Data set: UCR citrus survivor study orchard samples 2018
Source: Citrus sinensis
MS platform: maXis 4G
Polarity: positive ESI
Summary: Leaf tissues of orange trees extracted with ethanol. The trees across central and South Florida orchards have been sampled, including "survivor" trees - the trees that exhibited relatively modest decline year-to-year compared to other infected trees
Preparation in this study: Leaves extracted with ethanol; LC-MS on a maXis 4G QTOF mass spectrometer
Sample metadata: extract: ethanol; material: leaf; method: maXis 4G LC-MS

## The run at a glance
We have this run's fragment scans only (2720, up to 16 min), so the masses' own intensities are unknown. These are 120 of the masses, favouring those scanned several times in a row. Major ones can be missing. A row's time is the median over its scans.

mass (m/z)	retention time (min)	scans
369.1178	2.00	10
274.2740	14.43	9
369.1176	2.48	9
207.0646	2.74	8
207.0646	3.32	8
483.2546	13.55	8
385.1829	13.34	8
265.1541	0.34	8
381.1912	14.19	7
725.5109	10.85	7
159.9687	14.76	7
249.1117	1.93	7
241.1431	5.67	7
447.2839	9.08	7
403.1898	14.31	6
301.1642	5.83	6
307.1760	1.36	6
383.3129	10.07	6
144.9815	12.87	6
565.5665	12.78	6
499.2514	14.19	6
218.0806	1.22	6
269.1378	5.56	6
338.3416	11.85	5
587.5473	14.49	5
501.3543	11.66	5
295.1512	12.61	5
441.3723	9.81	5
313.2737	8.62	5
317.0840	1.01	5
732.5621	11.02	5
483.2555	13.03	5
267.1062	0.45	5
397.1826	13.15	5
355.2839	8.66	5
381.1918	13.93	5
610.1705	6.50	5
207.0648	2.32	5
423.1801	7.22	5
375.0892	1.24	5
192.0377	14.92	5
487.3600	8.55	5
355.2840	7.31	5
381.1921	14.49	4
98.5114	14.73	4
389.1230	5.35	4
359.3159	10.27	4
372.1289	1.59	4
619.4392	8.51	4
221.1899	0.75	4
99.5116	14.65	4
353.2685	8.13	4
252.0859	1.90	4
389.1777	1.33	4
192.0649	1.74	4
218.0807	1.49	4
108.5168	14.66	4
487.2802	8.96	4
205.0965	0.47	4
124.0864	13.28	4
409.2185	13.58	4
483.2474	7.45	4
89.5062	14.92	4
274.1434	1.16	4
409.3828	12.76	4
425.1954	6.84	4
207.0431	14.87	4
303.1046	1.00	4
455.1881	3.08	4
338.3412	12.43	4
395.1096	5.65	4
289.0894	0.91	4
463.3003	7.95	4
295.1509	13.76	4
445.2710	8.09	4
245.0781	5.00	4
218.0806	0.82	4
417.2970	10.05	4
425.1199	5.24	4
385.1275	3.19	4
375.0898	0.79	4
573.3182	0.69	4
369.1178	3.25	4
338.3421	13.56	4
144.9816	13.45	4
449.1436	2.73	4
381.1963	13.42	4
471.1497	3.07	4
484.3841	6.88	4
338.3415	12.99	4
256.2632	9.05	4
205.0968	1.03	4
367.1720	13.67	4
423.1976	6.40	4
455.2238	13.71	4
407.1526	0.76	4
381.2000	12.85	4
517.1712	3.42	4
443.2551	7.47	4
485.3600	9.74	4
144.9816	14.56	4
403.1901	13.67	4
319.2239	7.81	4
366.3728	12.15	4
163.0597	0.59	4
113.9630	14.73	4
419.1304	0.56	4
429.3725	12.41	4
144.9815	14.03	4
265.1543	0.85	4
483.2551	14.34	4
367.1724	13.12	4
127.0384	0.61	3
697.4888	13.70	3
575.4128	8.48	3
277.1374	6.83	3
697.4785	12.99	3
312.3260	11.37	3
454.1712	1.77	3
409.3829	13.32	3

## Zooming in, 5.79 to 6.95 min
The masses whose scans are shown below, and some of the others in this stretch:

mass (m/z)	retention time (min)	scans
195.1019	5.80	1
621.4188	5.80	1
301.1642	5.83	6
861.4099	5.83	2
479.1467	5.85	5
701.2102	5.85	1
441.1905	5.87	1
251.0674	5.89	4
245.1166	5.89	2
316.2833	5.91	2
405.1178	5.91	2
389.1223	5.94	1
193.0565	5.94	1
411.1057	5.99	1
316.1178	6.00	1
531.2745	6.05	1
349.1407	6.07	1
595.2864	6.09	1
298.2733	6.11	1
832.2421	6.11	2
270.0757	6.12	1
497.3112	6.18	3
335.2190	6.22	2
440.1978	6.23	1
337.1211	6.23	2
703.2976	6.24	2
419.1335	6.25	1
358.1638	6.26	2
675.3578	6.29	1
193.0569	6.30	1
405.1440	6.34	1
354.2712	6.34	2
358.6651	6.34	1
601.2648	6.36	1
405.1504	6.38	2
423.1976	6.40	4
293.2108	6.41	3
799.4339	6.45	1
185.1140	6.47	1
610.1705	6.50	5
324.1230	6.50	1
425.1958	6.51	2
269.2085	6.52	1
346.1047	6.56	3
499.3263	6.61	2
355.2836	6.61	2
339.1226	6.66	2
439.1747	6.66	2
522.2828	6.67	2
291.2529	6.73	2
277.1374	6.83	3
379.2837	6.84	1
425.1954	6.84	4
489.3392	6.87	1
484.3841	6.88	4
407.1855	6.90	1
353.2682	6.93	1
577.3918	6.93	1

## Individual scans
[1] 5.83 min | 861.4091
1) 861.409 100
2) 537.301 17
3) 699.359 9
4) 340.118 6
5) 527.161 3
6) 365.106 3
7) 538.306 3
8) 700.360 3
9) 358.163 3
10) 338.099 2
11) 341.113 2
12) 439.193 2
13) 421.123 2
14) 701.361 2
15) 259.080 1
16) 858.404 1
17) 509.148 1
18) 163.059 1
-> Ion formula probably C39H66NaO19+. Estimated probability 0.58.
Assigned peaks: m/z 163.059 C6H11O5+; m/z 259.080 C11H15O7+; m/z 338.099 C16H18O8+•; m/z 358.163 C17H26O8+•; m/z 527.161 C20H31O16+; m/z 537.301 C27H46NaO9+; m/z 861.409 C39H66NaO19+ precursor

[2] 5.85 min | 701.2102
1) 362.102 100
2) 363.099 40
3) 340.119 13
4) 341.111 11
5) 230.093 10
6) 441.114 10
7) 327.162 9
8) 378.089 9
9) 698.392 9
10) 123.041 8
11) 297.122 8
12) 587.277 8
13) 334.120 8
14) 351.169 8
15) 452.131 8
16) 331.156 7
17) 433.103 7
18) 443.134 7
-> Ion formula probably C38H34N2NaO10+. Another ion of the same compound would help confirm this. Estimated probability 0.64.
Assigned peaks: m/z 123.041 C5H8NaO2+; m/z 230.093 C15H13NNa+

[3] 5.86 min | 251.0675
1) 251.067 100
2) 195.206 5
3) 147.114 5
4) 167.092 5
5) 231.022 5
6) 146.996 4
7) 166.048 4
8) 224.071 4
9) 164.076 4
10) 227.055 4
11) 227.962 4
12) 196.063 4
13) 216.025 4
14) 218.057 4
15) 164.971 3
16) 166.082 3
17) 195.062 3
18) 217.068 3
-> The ion is C14H12NaO3+. Another ion of the same compound would help confirm this.

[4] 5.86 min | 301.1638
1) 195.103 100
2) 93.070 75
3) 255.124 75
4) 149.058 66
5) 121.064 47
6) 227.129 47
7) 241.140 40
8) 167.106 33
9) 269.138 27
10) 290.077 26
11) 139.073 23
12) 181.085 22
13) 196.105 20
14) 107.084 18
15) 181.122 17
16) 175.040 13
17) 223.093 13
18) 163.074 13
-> Ion formula probably C15H25O6+. This scan alone may not settle the call.

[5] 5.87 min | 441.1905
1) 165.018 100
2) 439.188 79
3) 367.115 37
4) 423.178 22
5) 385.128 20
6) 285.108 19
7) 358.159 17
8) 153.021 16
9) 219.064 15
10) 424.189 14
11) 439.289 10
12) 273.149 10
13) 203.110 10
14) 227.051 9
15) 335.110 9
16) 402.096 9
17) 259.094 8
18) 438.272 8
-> The ion is C25H29O7+. Estimated probability 0.95.
Assigned peaks: m/z 165.018 C8H5O4+; m/z 219.064 C12H11O4+; m/z 259.094 C15H15O4+ loss of C10H14O3; m/z 273.149 C17H21O3+ loss of C8H8O4; m/z 335.110 C17H19O7+ loss of C8H10; m/z 367.115 C21H19O6+ loss of C4H10O; m/z 385.128 C21H21O7+ loss of C4H8; m/z 423.178 C25H27O6+ loss of H2O; m/z 424.189 C25H28O6+•

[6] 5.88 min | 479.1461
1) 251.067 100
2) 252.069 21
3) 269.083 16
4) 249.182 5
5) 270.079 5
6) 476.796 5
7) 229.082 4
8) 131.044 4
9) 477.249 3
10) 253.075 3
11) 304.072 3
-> Ion formula probably C28H24NaO6+. This scan alone may not settle the call. Estimated probability 0.89.
Assigned peaks: m/z 251.067 C14H12NaO3+

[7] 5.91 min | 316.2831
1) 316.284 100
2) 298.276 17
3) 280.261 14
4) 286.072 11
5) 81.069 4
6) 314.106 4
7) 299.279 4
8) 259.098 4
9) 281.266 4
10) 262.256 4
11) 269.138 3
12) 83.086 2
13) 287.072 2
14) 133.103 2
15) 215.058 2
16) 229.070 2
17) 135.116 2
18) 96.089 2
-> Ion formula probably C18H38NO3+.

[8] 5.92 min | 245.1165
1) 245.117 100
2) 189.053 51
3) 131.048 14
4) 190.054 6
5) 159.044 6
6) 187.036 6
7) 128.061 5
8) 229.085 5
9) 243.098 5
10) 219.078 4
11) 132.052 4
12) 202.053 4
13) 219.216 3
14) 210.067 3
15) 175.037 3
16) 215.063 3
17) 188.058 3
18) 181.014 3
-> [M+H]+ of C15H16O3; best candidate, uncertain: Osthole, COc1ccc2ccc(=O)oc2c1CC=C(C)C. Estimated probability 0.57. Class: Coumarins and derivatives.
Assigned peaks: m/z 131.048 C9H7O+ loss of C6H10O2; m/z 159.044 C10H7O2+ loss of C5H10O; m/z 175.037 C10H7O3+ loss of C5H10; m/z 189.053 C11H9O3+ loss of C4H8; m/z 229.085 C14H13O3+ loss of CH4; m/z 245.117 C15H17O3+ precursor
Possible structures (probability): Osthole, COc1ccc2ccc(=O)oc2c1CC=C(C)C as [M+H]+ (0.57); Osthol, COc1ccc2ccc(=O)oc2c1CCC(C)(C)O as [M+H-H2O]+ (0.04); none of these (0.39)

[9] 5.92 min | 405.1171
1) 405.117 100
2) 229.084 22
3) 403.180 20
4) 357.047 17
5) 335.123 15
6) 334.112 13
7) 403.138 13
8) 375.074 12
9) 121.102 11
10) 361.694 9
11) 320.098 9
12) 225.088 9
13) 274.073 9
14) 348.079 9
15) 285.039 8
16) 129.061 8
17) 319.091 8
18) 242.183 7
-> The ion is C20H21O9+. This scan alone may not settle the call.

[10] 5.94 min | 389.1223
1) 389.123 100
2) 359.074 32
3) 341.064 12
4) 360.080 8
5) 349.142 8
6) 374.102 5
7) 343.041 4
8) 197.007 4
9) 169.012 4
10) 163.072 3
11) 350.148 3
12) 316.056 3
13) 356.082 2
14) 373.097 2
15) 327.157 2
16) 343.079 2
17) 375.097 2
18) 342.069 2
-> [M+H]+ of C20H20O8: 5-Demethylnobiletin, COc1ccc(-c2cc(=O)c3c(O)c(OC)c(OC)c(OC)c3o2)cc1OC, or an isomer much like it. Estimated probability 0.96.
Assigned peaks: m/z 169.012 C7H5O5+; m/z 197.007 C8H5O6+ loss of C12H16O2; m/z 341.064 C18H13O7+; m/z 343.079 C18H15O7+ loss of C2H6O; m/z 359.074 C18H15O8+ loss of C2H6; m/z 389.123 C20H21O8+ precursor
Possible structures for C20H20O8 [M+H]+ (probability): 5-Demethylnobiletin, COc1ccc(-c2cc(=O)c3c(O)c(OC)c(OC)c(OC)c3o2)cc1OC (0.30); UNII-8YB4C23QVN, COc1ccc(-c2cc(=O)c3c(OC)c(OC)c(O)c(OC)c3o2)cc1OC (0.07); none of these (0.63)

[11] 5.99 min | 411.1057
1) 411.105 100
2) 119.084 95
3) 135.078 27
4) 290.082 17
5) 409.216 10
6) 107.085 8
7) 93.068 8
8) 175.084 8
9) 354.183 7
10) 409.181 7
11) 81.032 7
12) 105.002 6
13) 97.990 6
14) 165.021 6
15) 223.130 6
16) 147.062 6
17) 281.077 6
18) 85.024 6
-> Appears at about the same time as scan 10, and together they fit one molecule, C20H20O8, as [M+H]+ there and [M+Na]+ here. That would make the ion C20H20NaO8+.
Assigned peaks: m/z 107.085 C8H11+; m/z 135.078 C7H12NaO+; m/z 281.077 C15H14NaO4+ loss of C5H6O4; m/z 411.105 C20H20NaO8+ precursor

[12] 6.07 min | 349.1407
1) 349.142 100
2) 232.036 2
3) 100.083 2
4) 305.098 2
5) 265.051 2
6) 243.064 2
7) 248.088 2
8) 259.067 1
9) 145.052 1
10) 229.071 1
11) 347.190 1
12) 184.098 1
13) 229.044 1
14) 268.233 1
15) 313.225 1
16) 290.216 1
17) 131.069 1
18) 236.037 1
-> The ion is C20H22NaO4+. Another ion of the same compound would help confirm this.

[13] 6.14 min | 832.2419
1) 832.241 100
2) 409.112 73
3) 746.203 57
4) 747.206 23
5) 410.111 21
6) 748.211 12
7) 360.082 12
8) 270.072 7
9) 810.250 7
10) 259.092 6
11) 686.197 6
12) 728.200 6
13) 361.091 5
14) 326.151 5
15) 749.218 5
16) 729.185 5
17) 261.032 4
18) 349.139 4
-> Ion formula probably C41H39N5NaO13+. Estimated probability 0.71.

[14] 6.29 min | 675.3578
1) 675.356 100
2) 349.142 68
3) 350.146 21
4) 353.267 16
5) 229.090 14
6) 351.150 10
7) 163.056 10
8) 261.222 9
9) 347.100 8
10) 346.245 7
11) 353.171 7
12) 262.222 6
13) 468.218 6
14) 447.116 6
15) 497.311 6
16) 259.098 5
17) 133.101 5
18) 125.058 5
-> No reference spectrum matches. Formula: undetermined. Fragments with one fitting formula: 133.101 C10H13+.

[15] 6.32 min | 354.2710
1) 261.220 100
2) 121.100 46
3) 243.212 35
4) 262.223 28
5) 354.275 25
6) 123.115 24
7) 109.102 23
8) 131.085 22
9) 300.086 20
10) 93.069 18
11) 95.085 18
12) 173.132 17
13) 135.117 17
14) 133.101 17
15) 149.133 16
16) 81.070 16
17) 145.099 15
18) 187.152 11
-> The ion is C21H37O4+. What was isolated is the M+1 isotope of that ion. Estimated probability 0.96.

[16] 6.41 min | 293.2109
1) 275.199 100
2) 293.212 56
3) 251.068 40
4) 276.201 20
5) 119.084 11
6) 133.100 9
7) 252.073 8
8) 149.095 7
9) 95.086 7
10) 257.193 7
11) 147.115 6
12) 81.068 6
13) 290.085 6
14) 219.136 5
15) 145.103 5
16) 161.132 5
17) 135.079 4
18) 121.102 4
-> C18H29O3+; most likely C18H28O3 as [M+H]+. No structure assigned. Estimated probability 0.93.
Assigned peaks: m/z 81.068 C6H9+; m/z 95.086 C7H11+ loss of C11H18O3; m/z 119.084 C9H11+ loss of C9H18O3; m/z 121.102 C9H13+ loss of C9H16O3; m/z 133.100 C10H13+ loss of C8H16O3; m/z 135.079 C9H11O+ loss of C9H18O2; m/z 147.115 C11H15+ loss of C7H14O3; m/z 149.095 C10H13O+ loss of C8H16O2; m/z 161.132 C12H17+ loss of C6H12O3; m/z 219.136 C14H19O2+ loss of C4H10O; m/z 275.199 C18H27O2+ loss of H2O; m/z 293.212 C18H29O3+ precursor

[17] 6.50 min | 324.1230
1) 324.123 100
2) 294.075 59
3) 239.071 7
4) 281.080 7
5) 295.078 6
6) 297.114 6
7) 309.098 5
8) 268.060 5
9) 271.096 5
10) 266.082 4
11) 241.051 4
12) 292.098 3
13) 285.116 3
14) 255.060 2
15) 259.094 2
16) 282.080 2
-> The ion is C19H18NO4+. Estimated probability 0.96.
Assigned peaks: m/z 239.071 C15H11O3+ loss of C4H7NO; m/z 266.082 C16H12NO3+ loss of C3H6O; m/z 268.060 C15H10NO4+ loss of C4H8; m/z 271.096 C16H15O4+ loss of C3H3N; m/z 281.080 C17H13O4+ loss of C2H5N; m/z 294.075 C17H12NO4+ loss of C2H6; m/z 324.123 C19H18NO4+ precursor

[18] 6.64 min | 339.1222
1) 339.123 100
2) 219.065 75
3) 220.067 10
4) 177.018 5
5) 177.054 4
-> C20H19O5+; most likely C20H18O5 as [M+H]+. No structure assigned. Estimated probability 0.99.
Assigned peaks: m/z 177.018 C9H5O4+ loss of C11H14O; m/z 177.054 C10H9O3+ loss of C10H10O2; m/z 219.065 C12H11O4+ loss of C8H8O; m/z 339.123 C20H19O5+ precursor
Possible structures for C20H18O5 [M+H]+ (probability): CC1(C)C=Cc2c(cc(O)c(C(=O)C=Cc3ccc(O)cc3)c2O)O1 (0.08); CC1(C)C=Cc2c(cc(O)c3c2OC(c2ccc(O)cc2)CC3=O)O1 (0.04); none of these (0.88)

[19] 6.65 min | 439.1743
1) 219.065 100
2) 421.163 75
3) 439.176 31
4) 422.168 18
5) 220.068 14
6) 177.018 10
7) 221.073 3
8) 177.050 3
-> C25H27O7+; most likely C25H26O7 as [M+H]+. No structure assigned. Estimated probability 0.98.
Assigned peaks: m/z 177.018 C9H5O4+; m/z 219.065 C12H11O4+; m/z 421.163 C25H25O6+ loss of H2O; m/z 439.176 C25H27O7+ precursor

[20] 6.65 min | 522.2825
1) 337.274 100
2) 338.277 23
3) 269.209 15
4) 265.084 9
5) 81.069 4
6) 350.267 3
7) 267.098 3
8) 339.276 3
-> The ion is C24H45NO9P+. Estimated probability 0.99. Class: Glycerophospholipids.
Assigned peaks: m/z 269.209 C16H29O3+; m/z 337.274 C21H37O3+ loss of C3H8NO6P

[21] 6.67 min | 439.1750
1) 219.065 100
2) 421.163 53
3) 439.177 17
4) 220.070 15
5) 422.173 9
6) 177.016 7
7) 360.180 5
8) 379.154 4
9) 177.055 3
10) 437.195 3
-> C25H27O7+; most likely C25H26O7 as [M+H]+. No structure assigned. Estimated probability 0.97.
Assigned peaks: m/z 177.016 C9H5O4+; m/z 219.065 C12H11O4+; m/z 379.154 C23H23O5+ loss of C2H4O2; m/z 421.163 C25H25O6+ loss of H2O; m/z 439.177 C25H27O7+ precursor

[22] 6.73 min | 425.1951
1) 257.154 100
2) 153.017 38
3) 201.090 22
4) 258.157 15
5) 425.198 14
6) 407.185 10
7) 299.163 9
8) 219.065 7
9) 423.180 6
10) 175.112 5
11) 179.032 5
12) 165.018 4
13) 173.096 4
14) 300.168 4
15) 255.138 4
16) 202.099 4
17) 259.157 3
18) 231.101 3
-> C25H29O6+; most likely C25H28O6 as [M+H]+. No structure assigned. Estimated probability 0.96.
Assigned peaks: m/z 153.017 C7H5O4+; m/z 165.018 C8H5O4+; m/z 173.096 C12H13O+; m/z 175.112 C12H15O+; m/z 179.032 C9H7O4+; m/z 201.090 C13H13O2+; m/z 219.065 C12H11O4+; m/z 255.138 C17H19O2+ loss of C8H10O4; m/z 257.154 C17H21O2+ loss of C8H8O4; m/z 299.163 C19H23O3+ loss of C6H6O3; m/z 407.185 C25H27O5+ loss of H2O; m/z 425.198 C25H29O6+ precursor
Possible structures for C25H28O6 [M+H]+ (probability): Sigmoidin A, CC(C)=CCc1cc(C2CC(=O)c3c(O)cc(O)cc3O2)c(CC=C(C)C)c(O)c1O (0.27); C=C(C)CCc1cc(C=CC(=O)c2c(O)cc(O)cc2O)c(CCC(=C)C)c(O)c1O (0.08); none of these (0.65)

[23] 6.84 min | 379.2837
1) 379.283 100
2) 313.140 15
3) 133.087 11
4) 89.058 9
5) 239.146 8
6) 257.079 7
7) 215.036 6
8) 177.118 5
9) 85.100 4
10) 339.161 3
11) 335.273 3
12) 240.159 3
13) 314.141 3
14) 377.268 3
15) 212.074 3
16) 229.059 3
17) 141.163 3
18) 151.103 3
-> Ion formula probably C23H39O4+.

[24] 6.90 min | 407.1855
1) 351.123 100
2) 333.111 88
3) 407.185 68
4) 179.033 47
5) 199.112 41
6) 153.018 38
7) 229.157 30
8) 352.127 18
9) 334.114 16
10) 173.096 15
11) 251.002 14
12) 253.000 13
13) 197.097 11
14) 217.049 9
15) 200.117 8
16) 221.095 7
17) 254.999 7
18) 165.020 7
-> Tentatively Sigmoidin E, CC(C)=CCc1cc(C2CC(=O)c3c(O)cc(O)cc3O2)cc2c1OC(C)(C)C=C2 or a related isomer (C25H26O5, [M+H]+). Estimated probability 0.51.
Assigned peaks: m/z 153.018 C7H5O4+; m/z 173.096 C12H13O+; m/z 179.033 C9H7O4+; m/z 199.112 C14H15O+; m/z 217.049 C12H9O4+ loss of C13H18O; m/z 221.095 C16H13O+ loss of C9H14O4; m/z 229.157 C16H21O+ loss of C9H6O4; m/z 333.111 C21H17O4+ loss of C4H10O; m/z 351.123 C21H19O5+ loss of C4H8; m/z 407.185 C25H27O5+ precursor
Possible structures for C25H26O5 [M+H]+ (probability): Sigmoidin E, CC(C)=CCc1cc(C2CC(=O)c3c(O)cc(O)cc3O2)cc2c1OC(C)(C)C=C2 (0.19); none of these (0.81)

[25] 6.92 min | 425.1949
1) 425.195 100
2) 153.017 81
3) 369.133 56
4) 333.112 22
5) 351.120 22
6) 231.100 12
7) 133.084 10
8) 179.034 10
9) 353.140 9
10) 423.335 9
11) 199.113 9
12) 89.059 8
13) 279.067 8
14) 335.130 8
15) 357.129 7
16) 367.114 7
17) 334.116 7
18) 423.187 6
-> C25H29O6+; most likely C25H28O6 as [M+H]+. No structure assigned. Estimated probability 0.96.
Assigned peaks: m/z 153.017 C7H5O4+; m/z 179.034 C9H7O4+; m/z 231.100 C14H15O3+ loss of C11H14O3; m/z 351.120 C21H19O5+ loss of C4H10O; m/z 357.129 C20H21O6+ loss of C5H8; m/z 367.114 C21H19O6+ loss of C4H10; m/z 369.133 C21H21O6+ loss of C4H8; m/z 425.195 C25H29O6+ precursor

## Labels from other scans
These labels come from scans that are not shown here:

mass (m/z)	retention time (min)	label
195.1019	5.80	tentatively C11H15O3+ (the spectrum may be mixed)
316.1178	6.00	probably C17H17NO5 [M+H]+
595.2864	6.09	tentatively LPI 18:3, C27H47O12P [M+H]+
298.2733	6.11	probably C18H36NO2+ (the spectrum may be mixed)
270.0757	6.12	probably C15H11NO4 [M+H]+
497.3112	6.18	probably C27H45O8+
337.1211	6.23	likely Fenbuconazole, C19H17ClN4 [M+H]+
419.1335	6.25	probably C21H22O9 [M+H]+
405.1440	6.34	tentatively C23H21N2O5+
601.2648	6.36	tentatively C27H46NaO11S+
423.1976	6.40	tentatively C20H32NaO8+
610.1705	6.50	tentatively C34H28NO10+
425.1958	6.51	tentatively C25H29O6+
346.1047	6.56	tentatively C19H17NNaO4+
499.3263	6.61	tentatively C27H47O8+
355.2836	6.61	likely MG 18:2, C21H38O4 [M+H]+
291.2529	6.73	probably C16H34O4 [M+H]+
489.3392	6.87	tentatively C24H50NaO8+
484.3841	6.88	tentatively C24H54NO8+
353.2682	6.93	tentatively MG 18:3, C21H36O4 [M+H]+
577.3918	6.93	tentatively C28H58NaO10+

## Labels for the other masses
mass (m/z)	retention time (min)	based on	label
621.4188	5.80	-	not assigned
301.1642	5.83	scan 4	tentatively C15H25O6+
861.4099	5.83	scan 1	tentatively C39H66NaO19+
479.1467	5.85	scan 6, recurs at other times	tentatively C28H24NaO6+ (perhaps background, or a peak's tail)
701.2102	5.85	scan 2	tentatively C38H34N2NaO10+
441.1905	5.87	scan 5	C25H29O7+
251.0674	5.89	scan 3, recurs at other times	probably C14H12NaO3+ (perhaps background, or a peak's tail)
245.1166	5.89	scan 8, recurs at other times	tentatively Osthole, C15H16O3 [M+H]+ (perhaps background, or a peak's tail)
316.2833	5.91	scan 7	tentatively C18H38NO3+
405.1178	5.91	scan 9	probably C20H21O9+
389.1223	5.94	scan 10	5-Demethylnobiletin or an isomer, C20H20O8 [M+H]+
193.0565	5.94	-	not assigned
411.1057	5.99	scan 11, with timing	probably [M+Na]+ of the molecule that gives 389.1223 (5-Demethylnobiletin or an isomer)
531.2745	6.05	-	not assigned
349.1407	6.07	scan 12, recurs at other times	probably C20H22NaO4+ (perhaps background, or a peak's tail)
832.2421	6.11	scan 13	tentatively C41H39N5NaO13+
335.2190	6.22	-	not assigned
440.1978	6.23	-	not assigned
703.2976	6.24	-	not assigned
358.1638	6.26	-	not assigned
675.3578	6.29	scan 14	not assigned
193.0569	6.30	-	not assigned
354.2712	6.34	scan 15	perhaps an isotope peak of C21H37O4+
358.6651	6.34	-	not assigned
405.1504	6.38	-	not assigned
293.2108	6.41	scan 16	probably C18H28O3 [M+H]+
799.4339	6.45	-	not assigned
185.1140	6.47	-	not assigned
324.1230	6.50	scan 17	C19H18NO4+
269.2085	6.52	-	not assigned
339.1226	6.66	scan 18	probably C20H18O5 [M+H]+
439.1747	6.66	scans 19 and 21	probably C25H26O7 [M+H]+
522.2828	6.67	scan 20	C24H45NO9P+
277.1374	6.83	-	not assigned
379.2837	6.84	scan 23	tentatively C23H39O4+
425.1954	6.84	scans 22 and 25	probably C25H28O6 [M+H]+
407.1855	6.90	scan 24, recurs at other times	tentatively Sigmoidin E or an isomer, C25H26O5 [M+H]+ (perhaps background, or a peak's tail)

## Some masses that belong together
- At 5.94 min, 2 masses probably come from one molecule, 5-Demethylnobiletin or an isomer (C20H20O8): 389.1223 [M+H]+ and 411.1057 [M+Na]+.